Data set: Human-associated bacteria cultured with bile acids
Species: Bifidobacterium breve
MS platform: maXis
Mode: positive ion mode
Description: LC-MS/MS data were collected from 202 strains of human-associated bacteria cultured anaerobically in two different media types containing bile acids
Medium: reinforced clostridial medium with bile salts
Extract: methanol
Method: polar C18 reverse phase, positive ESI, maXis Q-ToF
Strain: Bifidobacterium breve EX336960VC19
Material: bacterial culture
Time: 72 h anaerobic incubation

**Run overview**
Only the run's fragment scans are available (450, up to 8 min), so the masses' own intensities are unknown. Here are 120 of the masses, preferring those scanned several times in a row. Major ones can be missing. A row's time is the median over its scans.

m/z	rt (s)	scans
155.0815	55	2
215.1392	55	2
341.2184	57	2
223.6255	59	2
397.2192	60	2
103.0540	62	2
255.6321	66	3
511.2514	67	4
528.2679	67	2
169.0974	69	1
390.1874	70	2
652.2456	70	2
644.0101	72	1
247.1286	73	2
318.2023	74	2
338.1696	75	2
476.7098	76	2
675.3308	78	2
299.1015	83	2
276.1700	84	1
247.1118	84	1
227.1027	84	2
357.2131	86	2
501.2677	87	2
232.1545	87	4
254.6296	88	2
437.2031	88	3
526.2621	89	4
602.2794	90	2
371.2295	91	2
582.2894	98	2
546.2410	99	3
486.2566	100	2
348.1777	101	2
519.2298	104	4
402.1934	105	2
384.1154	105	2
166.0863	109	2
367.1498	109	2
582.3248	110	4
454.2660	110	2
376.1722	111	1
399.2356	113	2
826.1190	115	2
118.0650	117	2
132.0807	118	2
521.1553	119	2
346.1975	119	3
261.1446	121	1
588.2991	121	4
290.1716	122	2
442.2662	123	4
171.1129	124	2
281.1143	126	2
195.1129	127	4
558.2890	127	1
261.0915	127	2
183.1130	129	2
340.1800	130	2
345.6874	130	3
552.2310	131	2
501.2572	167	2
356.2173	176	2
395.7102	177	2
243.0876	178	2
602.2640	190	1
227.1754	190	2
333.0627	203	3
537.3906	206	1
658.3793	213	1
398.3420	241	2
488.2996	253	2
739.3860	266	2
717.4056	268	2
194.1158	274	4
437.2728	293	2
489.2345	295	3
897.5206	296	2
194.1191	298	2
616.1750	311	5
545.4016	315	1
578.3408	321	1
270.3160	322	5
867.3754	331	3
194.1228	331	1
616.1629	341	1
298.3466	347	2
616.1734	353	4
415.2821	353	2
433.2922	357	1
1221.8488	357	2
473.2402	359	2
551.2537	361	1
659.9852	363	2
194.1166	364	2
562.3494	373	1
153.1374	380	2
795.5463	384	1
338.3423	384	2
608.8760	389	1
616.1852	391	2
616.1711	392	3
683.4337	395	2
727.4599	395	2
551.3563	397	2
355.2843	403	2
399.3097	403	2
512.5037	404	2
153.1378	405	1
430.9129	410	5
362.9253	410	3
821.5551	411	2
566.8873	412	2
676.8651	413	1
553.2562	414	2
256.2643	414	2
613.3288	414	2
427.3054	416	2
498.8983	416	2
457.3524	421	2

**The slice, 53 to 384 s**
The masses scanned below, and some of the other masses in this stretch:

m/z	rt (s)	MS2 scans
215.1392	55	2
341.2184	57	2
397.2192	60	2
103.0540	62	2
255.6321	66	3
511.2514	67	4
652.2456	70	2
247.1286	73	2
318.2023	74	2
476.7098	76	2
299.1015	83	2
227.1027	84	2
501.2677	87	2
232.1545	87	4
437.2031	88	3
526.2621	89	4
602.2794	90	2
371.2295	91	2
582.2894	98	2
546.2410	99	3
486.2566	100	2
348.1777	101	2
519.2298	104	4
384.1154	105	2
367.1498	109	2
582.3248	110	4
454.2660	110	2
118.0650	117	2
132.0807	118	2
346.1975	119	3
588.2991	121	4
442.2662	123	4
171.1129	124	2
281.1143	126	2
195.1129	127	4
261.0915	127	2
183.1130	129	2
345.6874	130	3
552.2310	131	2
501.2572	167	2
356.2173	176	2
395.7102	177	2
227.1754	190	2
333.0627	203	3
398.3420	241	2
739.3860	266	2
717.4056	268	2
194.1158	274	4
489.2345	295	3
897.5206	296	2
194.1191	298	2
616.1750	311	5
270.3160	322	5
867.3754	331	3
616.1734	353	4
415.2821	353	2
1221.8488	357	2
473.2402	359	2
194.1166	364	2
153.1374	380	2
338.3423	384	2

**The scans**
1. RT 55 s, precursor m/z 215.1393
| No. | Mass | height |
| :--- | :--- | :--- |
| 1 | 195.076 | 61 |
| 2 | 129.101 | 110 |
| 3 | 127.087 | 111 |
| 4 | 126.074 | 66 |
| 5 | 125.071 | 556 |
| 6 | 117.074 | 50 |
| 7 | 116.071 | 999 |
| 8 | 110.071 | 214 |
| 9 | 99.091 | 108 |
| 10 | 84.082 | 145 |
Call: Likely formula C10H18N2O3 ([M+H]+, ion C10H19N2O3+).
Peaks:
  127.087 C6H11N2O+ loss of C4H8O2
  125.071 C6H9N2O+ loss of C4H10O2
  116.071 C5H10NO2+ loss of C5H9NO
  99.091 C5H11N2+ loss of C5H8O3
Chance of each structure for C10H18N2O3 [M+H]+:
  Valylproline, CC(C)C(N)C(=O)N1CCCC1C(=O)O 24%
  something else 76%

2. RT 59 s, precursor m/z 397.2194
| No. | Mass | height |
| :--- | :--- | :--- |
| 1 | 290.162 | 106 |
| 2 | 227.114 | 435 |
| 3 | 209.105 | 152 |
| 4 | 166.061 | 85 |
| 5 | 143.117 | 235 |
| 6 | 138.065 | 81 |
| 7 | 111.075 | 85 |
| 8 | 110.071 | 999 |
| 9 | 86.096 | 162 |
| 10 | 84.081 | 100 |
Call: Likely formula C17H28N6O5 ([M+H]+, ion C17H29N6O5+). Class: Polypeptides.
Peaks:
  227.114 C9H15N4O3+ loss of C8H14N2O2
  166.061 C7H8N3O2+
  110.071 C5H8N3+
  86.096 C5H12N+
  84.081 C5H10N+
Chance of each structure for C17H28N6O5 [M+H]+:
  CC(C)CC(NC(=O)CN)C(=O)NC(Cc1cnc[nH]1)C(=O)NC(C)C(=O)O (in silico) 12%
  CCC(C)C(NC(=O)CN)C(=O)NC(Cc1cnc[nH]1)C(=O)NC(C)C(=O)O (in silico) 10%
  something else 78%

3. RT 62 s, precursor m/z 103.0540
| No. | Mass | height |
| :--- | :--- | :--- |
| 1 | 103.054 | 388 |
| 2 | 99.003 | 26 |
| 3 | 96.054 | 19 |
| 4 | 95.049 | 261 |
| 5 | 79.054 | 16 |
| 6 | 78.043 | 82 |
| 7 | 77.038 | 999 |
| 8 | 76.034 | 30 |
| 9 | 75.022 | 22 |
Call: Composition C8H7+; not identified further.
Peaks:
  103.054 precursor
  77.038 C6H5+ loss of C2H2

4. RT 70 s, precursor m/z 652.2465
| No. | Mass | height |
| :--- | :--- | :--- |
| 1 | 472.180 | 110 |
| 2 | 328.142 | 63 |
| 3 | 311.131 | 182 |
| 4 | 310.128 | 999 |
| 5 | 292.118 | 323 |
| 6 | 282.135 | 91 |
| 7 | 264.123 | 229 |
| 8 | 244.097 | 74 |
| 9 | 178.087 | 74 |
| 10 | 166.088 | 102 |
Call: Likely formula C27H41NO17 ([M+H]+, ion C27H42NO17+).
Peaks:
  472.180 C21H30NO11+ loss of C6H12O6
  310.128 C15H20NO6+
  292.118 C15H18NO5+
  282.135 C14H20NO5+
  264.123 C14H18NO4+
  244.097 C14H14NO3+
  178.087 C10H12NO2+

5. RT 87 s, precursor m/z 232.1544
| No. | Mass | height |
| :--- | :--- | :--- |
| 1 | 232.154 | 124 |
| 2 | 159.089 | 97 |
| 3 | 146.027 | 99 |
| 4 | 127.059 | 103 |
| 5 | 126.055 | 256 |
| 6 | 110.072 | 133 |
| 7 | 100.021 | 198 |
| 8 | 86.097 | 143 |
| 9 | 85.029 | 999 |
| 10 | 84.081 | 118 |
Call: [M+H]+ of CAR 4:0, C11H21NO4 (rule-based lipid annotation).
Peaks:
  232.154 precursor
  126.055 C6H8NO2+
  86.097 C5H12N+ loss of C6H10O4
  85.029 C4H5O2+ loss of C7H17NO2
  84.081 C5H10N+ loss of C6H12O4

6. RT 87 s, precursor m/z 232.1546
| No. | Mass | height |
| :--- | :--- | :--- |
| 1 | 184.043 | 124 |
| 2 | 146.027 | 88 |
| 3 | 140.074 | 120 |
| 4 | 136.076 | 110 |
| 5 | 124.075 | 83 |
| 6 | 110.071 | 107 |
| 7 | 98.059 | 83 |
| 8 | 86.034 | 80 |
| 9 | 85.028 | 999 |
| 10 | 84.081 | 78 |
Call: Composition C11H22NO4+; not identified further.
Peaks:
  136.076 C8H10NO+
  124.075 C7H10NO+
  98.059 C5H8NO+ loss of C6H14O3
  85.028 C4H5O2+ loss of C7H17NO2
  84.081 C5H10N+ loss of C6H12O4

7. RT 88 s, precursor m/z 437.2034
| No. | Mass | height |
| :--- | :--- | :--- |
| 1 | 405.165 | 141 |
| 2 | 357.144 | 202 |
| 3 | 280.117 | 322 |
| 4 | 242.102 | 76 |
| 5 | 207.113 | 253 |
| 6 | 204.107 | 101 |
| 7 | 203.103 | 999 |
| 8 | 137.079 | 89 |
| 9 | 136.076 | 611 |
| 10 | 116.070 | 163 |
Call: Likely formula C20H28N4O7 ([M+H]+, ion C20H29N4O7+). Class: Polypeptides.
Peaks:
  357.144 C19H21N2O5+
  280.117 C14H18NO5+ loss of C6H11N3O2
  242.102 C11H16NO5+ loss of C9H13N3O2
  207.113 C11H15N2O2+
  203.103 C8H15N2O4+
  136.076 C8H10NO+
  116.070 C5H10NO2+

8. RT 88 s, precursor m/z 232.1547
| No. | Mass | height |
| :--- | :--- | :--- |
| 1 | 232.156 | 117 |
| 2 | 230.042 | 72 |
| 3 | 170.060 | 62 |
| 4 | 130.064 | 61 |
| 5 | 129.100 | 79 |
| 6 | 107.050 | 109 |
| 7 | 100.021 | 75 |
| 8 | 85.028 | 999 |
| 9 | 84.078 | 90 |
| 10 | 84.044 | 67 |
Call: Composition C11H22NO4+; not identified further.
Peaks:
  232.156 precursor
  107.050 C7H7O+
  85.028 C4H5O2+ loss of C7H17NO2
  84.044 C4H6NO+ loss of C7H16O3

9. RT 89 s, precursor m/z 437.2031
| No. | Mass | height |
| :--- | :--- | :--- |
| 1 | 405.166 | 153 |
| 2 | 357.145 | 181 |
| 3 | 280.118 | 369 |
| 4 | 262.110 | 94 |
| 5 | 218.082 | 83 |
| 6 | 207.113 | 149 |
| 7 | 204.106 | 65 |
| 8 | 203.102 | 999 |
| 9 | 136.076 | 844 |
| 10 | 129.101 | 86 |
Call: Likely formula C20H28N4O7 ([M+H]+, ion C20H29N4O7+).
Peaks:
  357.145 C19H21N2O5+
  280.118 C14H18NO5+ loss of C6H11N3O2
  218.082 C12H12NO3+
  207.113 C11H15N2O2+
  203.102 C8H15N2O4+
  136.076 C8H10NO+
  129.101 C6H13N2O+

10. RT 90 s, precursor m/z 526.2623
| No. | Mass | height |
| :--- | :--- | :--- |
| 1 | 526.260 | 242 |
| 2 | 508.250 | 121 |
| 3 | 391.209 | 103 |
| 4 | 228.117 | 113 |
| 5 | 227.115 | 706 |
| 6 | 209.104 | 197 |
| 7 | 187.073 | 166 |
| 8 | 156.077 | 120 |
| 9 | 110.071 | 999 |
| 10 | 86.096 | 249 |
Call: Likely formula C22H35N7O8 ([M+H]+, ion C22H36N7O8+).
Peaks:
  526.260 precursor
  508.250 C22H34N7O7+ loss of H2O
  227.115 C9H15N4O3+
  187.073 C8H7N6+
  156.077 C6H10N3O2+
  110.071 C5H8N3+
  86.096 C5H12N+
Chance of each structure for C22H35N7O8 [M+H]+:
  CCC(C)C(NC(=O)CNC(=O)C(N)CCC(=O)O)C(=O)NC(Cc1cnc[nH]1)C(=O)NC(C)C(=O)O (in silico) 14%
  CC(C)CC(NC(=O)CNC(=O)C(N)CCC(=O)O)C(=O)NC(Cc1cnc[nH]1)C(=O)NC(C)C(=O)O 8%
  something else 78%

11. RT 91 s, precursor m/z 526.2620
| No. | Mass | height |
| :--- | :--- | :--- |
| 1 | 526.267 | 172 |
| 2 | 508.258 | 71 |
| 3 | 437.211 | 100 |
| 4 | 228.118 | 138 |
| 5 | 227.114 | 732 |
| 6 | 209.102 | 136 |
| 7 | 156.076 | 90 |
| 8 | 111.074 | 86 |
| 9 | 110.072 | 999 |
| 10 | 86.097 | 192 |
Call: Likely formula C22H35N7O8 ([M+H]+, ion C22H36N7O8+).
Peaks:
  526.267 precursor
  227.114 C9H15N4O3+
  156.076 C6H10N3O2+
  110.072 C5H8N3+
  86.097 C5H12N+
Chance of each structure for C22H35N7O8 [M+H]+:
  CCC(C)C(NC(=O)CNC(=O)C(N)CCC(=O)O)C(=O)NC(Cc1cnc[nH]1)C(=O)NC(C)C(=O)O (in silico) 14%
  CC(C)CC(NC(=O)CNC(=O)C(N)CCC(=O)O)C(=O)NC(Cc1cnc[nH]1)C(=O)NC(C)C(=O)O 8%
  something else 78%

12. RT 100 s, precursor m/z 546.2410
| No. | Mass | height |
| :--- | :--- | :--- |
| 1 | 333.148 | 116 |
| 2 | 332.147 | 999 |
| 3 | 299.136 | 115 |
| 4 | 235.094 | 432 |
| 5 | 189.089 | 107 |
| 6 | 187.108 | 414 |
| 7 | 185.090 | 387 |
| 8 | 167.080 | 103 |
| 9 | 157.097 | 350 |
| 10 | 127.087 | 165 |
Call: Likely formula C22H35N5O11 ([M+H]+, ion C22H36N5O11+).
Peaks:
  299.136 C12H19N4O5+
  235.094 C8H15N2O6+
  189.089 C10H11N3O+•
  187.108 C8H15N2O3+
  185.090 C6H11N5O2+•
  167.080 C6H9N5O+•
  157.097 C7H13N2O2+
  127.087 C6H11N2O+
Chance of each structure for C22H35N5O11 [M+H]+:
  CC(C)C(NC(=O)C(N)CC(=O)O)C(=O)N1CCCC1C(=O)NC(CO)C(=O)NC(CCC(=O)O)C(=O)O (in silico) 22%
  something else 78%

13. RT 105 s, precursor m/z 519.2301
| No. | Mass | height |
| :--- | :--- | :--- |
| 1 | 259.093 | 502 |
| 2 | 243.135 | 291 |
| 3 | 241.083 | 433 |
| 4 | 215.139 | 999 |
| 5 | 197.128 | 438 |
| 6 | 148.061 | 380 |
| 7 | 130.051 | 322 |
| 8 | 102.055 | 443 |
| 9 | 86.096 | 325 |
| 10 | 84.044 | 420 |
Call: Likely formula C21H34N4O11 ([M+H]+, ion C21H35N4O11+). Class: Polypeptides.
Peaks:
  259.093 C10H15N2O6+
  243.135 C11H19N2O4+
  241.083 C10H13N2O5+
  215.139 C10H19N2O3+
  197.128 C10H17N2O2+
  148.061 C5H10NO4+
  130.051 C5H8NO3+
  102.055 C4H8NO2+
  86.096 C5H12N+
  84.044 C4H6NO+
Chance of each structure for C21H34N4O11 [M+H]+:
  CC(C)CC(NC(=O)C(N)CCC(=O)O)C(=O)NC(CCC(=O)O)C(=O)NC(CCC(=O)O)C(=O)O (in silico) 15%
  something else 85%

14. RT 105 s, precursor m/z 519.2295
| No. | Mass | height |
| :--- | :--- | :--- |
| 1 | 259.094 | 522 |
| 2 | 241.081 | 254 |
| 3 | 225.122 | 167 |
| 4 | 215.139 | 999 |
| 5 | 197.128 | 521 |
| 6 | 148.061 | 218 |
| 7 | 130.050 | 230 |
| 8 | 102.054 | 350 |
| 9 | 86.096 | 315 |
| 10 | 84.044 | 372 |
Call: Likely formula C21H34N4O11 ([M+H]+, ion C21H35N4O11+). Class: Polypeptides.
Peaks:
  259.094 C10H15N2O6+
  241.081 C10H13N2O5+
  225.122 C11H17N2O3+
  215.139 C10H19N2O3+
  197.128 C10H17N2O2+
  148.061 C5H10NO4+
  130.050 C5H8NO3+
  102.054 C4H8NO2+
  86.096 C5H12N+
  84.044 C4H6NO+
Chance of each structure for C21H34N4O11 [M+H]+:
  CC(C)CC(NC(=O)C(N)CCC(=O)O)C(=O)NC(CCC(=O)O)C(=O)NC(CCC(=O)O)C(=O)O (in silico) 15%
  something else 85%

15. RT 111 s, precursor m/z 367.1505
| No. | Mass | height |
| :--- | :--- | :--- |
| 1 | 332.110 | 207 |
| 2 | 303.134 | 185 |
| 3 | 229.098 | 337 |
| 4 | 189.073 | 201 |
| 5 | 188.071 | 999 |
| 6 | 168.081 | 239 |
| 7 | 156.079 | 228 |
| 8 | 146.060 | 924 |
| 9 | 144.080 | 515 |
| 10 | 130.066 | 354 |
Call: Formula C17H22N2O7, ion [M+H]+. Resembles 1-beta-D-Glucopyranosyl-L-tryptophan (NC(Cc1cn(C2OC(CO)C(O)C(O)C2O)c2ccccc12)C(=O)O) but not peak for peak; possibly an isomer.
Peaks:
  303.134 C16H19N2O4+ loss of CH2O2 + H2O
  229.098 C13H13N2O2+ loss of C4H10O5
  188.071 C11H10NO2+ loss of C6H13NO5
  168.081 C12H10N+ loss of C5H13NO7
  146.060 C9H8NO+
  144.080 C10H10N+
  130.066 C9H8N+

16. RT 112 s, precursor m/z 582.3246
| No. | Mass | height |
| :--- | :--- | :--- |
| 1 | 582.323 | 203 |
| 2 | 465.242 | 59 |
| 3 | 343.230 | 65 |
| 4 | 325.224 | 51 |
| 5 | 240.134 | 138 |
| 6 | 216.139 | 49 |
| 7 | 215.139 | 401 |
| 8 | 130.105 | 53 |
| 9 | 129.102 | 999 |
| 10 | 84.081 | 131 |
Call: Likely formula C26H43N7O8 ([M+H]+, ion C26H44N7O8+). Class: Polypeptides.
Peaks:
  582.323 precursor
  343.230 C11H31N6O6+
  240.134 C11H18N3O3+
  216.139 C14H18NO+
  215.139 C10H19N2O3+
  129.102 C6H13N2O+
  84.081 C5H10N+

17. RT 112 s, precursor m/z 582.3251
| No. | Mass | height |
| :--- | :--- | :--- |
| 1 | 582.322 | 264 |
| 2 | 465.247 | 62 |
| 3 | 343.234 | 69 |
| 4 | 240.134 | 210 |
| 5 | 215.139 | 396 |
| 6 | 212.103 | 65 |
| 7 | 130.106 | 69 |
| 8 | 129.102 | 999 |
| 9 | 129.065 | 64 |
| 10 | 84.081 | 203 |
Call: Likely formula C26H43N7O8 ([M+H]+, ion C26H44N7O8+).
Peaks:
  582.322 precursor
  343.234 C16H31N4O4+
  240.134 C11H18N3O3+
  215.139 C10H19N2O3+
  212.103 C9H14N3O3+
  129.102 C6H13N2O+
  129.065 C5H9N2O2+
  84.081 C5H10N+

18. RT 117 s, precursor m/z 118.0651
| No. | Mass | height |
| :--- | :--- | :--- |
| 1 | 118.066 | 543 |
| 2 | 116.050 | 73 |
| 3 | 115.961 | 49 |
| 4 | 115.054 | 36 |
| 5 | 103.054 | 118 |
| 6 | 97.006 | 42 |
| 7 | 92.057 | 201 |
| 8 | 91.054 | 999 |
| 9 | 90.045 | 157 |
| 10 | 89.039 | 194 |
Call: Composition C8H8N+; not identified further.
Peaks:
  118.066 precursor
  91.054 C7H7+ loss of HCN
  89.039 C7H5+ loss of CH3N

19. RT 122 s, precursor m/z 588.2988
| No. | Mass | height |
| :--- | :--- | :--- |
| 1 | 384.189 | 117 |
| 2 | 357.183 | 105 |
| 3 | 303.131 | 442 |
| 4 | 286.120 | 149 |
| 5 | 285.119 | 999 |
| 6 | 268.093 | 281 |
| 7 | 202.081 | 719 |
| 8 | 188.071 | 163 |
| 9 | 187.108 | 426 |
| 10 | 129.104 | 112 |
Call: Likely formula C24H41N7O10 ([M+H]+, ion C24H42N7O10+).
Peaks:
  303.131 C11H19N4O6+
  188.071 C11H10NO2+
  187.108 C8H15N2O3+

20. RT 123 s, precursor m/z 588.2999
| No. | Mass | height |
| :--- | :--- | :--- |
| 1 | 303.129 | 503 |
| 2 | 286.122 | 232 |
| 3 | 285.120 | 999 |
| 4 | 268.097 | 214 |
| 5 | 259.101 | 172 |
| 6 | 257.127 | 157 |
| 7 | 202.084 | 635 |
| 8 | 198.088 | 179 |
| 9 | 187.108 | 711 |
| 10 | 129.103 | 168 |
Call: Likely formula C24H41N7O10 ([M+H]+, ion C24H42N7O10+).
Peaks:
  285.120 C11H17N4O5+
  268.097 C16H14NO3+
  259.101 C8H19O9+
  202.084 C8H8N7+
  198.088 C8H12N3O3+
  187.108 C8H15N2O3+

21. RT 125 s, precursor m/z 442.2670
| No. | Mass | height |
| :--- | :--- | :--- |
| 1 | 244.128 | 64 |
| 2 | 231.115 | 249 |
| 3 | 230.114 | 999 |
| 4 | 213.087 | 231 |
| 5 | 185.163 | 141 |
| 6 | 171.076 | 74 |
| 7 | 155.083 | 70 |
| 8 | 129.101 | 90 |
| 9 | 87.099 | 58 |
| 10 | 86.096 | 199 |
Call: Likely formula C20H35N5O6 ([M+H]+, ion C20H36N5O6+).
Peaks:
  230.114 C9H16N3O4+
  213.087 C9H13N2O4+
  171.076 C7H11N2O3+
  86.096 C5H12N+
Chance of each structure for C20H35N5O6 [M+H]+:
  CC(C)CC(N)C(=O)NC(C(=O)N1CCCC1C(=O)NC(CC(N)=O)C(=O)O)C(C)C (in silico) 9%
  CCC(C)C(N)C(=O)NC(C(=O)N1CCCC1C(=O)NC(CC(N)=O)C(=O)O)C(C)C (in silico) 6%
  something else 85%

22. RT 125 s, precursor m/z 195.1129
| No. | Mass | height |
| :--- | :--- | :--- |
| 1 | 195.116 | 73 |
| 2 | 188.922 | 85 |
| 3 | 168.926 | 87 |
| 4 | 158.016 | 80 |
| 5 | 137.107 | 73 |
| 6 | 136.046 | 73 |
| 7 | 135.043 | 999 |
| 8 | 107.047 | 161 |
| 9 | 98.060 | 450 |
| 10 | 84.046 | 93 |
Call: Likely formula C10H14N2O2 ([M+H]+, ion C10H15N2O2+).
Peaks:
  137.107 C8H13N2+ loss of C2H2O2
  135.043 C8H7O2+ loss of C2H8N2
  98.060 C5H8NO+ loss of C5H7NO

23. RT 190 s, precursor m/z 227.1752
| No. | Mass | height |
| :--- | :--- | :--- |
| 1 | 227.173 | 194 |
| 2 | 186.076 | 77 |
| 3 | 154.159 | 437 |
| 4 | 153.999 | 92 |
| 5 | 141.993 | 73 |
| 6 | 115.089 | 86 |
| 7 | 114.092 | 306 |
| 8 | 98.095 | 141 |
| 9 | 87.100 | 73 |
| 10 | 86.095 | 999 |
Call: Composition C12H23N2O2+; not identified further. Class: Carboxylic acids and derivatives.
Peaks:
  154.159 C10H20N+ loss of C2H3NO2
  114.092 C6H12NO+ loss of C6H11NO
  86.095 C5H12N+ loss of C7H11NO2

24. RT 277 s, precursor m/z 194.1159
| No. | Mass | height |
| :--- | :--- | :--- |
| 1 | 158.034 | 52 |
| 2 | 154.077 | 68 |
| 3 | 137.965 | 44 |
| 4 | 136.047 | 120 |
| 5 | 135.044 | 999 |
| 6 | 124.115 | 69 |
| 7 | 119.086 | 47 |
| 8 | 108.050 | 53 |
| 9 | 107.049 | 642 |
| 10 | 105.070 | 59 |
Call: Composition C11H16NO2+; not identified further.
Peaks:
  135.044 C8H7O2+ loss of C3H9N
  119.086 C9H11+ loss of C2H5NO2
  107.049 C7H7O+ loss of C4H9NO
  105.070 C8H9+ loss of C3H7NO2

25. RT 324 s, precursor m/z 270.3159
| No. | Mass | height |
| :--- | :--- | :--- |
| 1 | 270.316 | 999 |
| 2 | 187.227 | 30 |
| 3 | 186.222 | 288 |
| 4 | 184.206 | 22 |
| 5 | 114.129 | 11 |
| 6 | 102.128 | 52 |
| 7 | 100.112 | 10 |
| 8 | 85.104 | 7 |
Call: Composition C18H40N+; not identified further.
Peaks:
  270.316 precursor
  186.222 C12H28N+ loss of C6H12
  184.206 C12H26N+ loss of C6H14
  102.128 C6H16N+ loss of C12H24

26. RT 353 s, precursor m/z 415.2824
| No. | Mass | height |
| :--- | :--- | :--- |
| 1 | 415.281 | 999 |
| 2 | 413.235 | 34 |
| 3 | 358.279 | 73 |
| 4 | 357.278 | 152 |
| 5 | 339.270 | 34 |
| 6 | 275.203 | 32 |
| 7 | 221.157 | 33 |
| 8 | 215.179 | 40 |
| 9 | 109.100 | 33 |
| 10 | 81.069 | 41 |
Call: [M+Na]+ of C24H40O4: ChenoDeoxyCholic acid, CC(CCC(=O)O)C1CCC2C3C(O)CC4CC(O)CCC4(C)C3CCC12C, or an isomer much like it.
Peaks:
  415.281 precursor
  339.270 C24H35O+
  215.179 C16H23+
  109.100 C8H13+
  81.069 C6H9+

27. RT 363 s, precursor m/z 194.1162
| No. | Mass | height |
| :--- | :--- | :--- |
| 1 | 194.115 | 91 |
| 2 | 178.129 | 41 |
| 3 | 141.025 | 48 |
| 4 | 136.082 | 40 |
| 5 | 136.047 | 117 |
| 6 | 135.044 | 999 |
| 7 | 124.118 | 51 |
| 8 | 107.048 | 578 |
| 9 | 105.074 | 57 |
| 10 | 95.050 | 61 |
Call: Composition C11H16NO2+; not identified further.
Peaks:
  135.044 C8H7O2+ loss of C3H9N
  107.048 C7H7O+ loss of C4H9NO
Chance of each structure:
  (4-carboxyphenyl)methyl-trimethylazanium, C[N+](C)(C)Cc1ccc(C(=O)O)cc1 as [M]+ 14%
  2-phenyl-2-(trimethylazaniumyl)acetate, C[N+](C)(C)C(C(=O)[O-])c1ccccc1 as [M+H]+ 3%
  C[N+](C)(C)CC(=O)c1ccc(O)cc1 as [M]+ (in silico) 3%
  something else 80%

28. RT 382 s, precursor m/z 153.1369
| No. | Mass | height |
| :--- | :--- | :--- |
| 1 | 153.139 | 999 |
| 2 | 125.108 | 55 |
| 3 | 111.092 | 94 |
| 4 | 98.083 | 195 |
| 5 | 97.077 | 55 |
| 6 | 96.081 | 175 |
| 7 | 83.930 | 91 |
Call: Composition C9H17N2+; not identified further.
Peaks:
  153.139 precursor
  111.092 C6H11N2+ loss of C3H6
  97.077 C5H9N2+ loss of C4H8
  96.081 C6H10N+ loss of C3H7N

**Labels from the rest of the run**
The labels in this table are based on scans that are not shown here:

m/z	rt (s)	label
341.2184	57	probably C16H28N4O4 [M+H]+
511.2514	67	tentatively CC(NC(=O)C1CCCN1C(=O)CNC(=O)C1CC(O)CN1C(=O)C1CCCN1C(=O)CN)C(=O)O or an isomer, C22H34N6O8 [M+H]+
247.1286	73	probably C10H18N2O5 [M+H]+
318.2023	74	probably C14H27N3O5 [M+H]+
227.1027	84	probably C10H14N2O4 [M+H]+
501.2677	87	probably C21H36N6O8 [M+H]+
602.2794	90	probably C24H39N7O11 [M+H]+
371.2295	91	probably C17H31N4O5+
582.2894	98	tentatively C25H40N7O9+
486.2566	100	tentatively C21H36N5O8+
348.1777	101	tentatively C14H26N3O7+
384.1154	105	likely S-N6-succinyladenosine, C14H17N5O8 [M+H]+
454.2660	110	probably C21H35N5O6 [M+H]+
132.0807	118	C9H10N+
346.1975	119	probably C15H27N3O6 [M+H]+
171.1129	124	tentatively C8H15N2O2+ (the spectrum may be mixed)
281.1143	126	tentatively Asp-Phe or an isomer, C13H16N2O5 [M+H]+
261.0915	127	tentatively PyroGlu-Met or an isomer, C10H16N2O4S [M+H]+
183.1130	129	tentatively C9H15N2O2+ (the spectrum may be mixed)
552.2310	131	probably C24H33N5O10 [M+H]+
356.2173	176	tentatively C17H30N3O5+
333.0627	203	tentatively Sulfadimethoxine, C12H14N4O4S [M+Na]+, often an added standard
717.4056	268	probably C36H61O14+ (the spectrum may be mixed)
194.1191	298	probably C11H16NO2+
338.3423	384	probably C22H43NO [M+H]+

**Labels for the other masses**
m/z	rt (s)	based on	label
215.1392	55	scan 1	probably C10H18N2O3 [M+H]+
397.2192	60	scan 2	probably C17H28N6O5 [M+H]+
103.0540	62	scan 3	C8H7+
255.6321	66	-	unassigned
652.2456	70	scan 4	probably C27H41NO17 [M+H]+
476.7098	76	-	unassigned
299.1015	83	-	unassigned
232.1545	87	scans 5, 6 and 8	CAR 4:0, C11H21NO4 [M+H]+
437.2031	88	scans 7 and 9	probably C20H28N4O7 [M+H]+
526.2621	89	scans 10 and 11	probably C22H35N7O8 [M+H]+
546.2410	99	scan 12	probably C22H35N5O11 [M+H]+
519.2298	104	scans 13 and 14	probably C21H34N4O11 [M+H]+
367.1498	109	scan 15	tentatively 1-beta-D-Glucopyranosyl-L-tryptophan or an isomer, C17H22N2O7 [M+H]+
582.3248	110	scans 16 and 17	probably C26H43N7O8 [M+H]+
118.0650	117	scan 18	C8H8N+
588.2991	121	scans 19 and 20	probably C24H41N7O10 [M+H]+
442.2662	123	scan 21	probably C20H35N5O6 [M+H]+
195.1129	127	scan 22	probably C10H14N2O2 [M+H]+
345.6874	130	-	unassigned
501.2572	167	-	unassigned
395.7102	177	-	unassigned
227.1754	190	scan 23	C12H23N2O2+
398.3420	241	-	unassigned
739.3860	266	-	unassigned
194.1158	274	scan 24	C11H16NO2+
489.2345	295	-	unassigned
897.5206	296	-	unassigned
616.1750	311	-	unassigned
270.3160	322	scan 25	C18H40N+
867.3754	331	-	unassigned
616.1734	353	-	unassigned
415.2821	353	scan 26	ChenoDeoxyCholic acid or an isomer, C24H40O4 [M+Na]+
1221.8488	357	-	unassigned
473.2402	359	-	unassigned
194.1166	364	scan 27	C11H16NO2+
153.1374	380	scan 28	C9H17N2+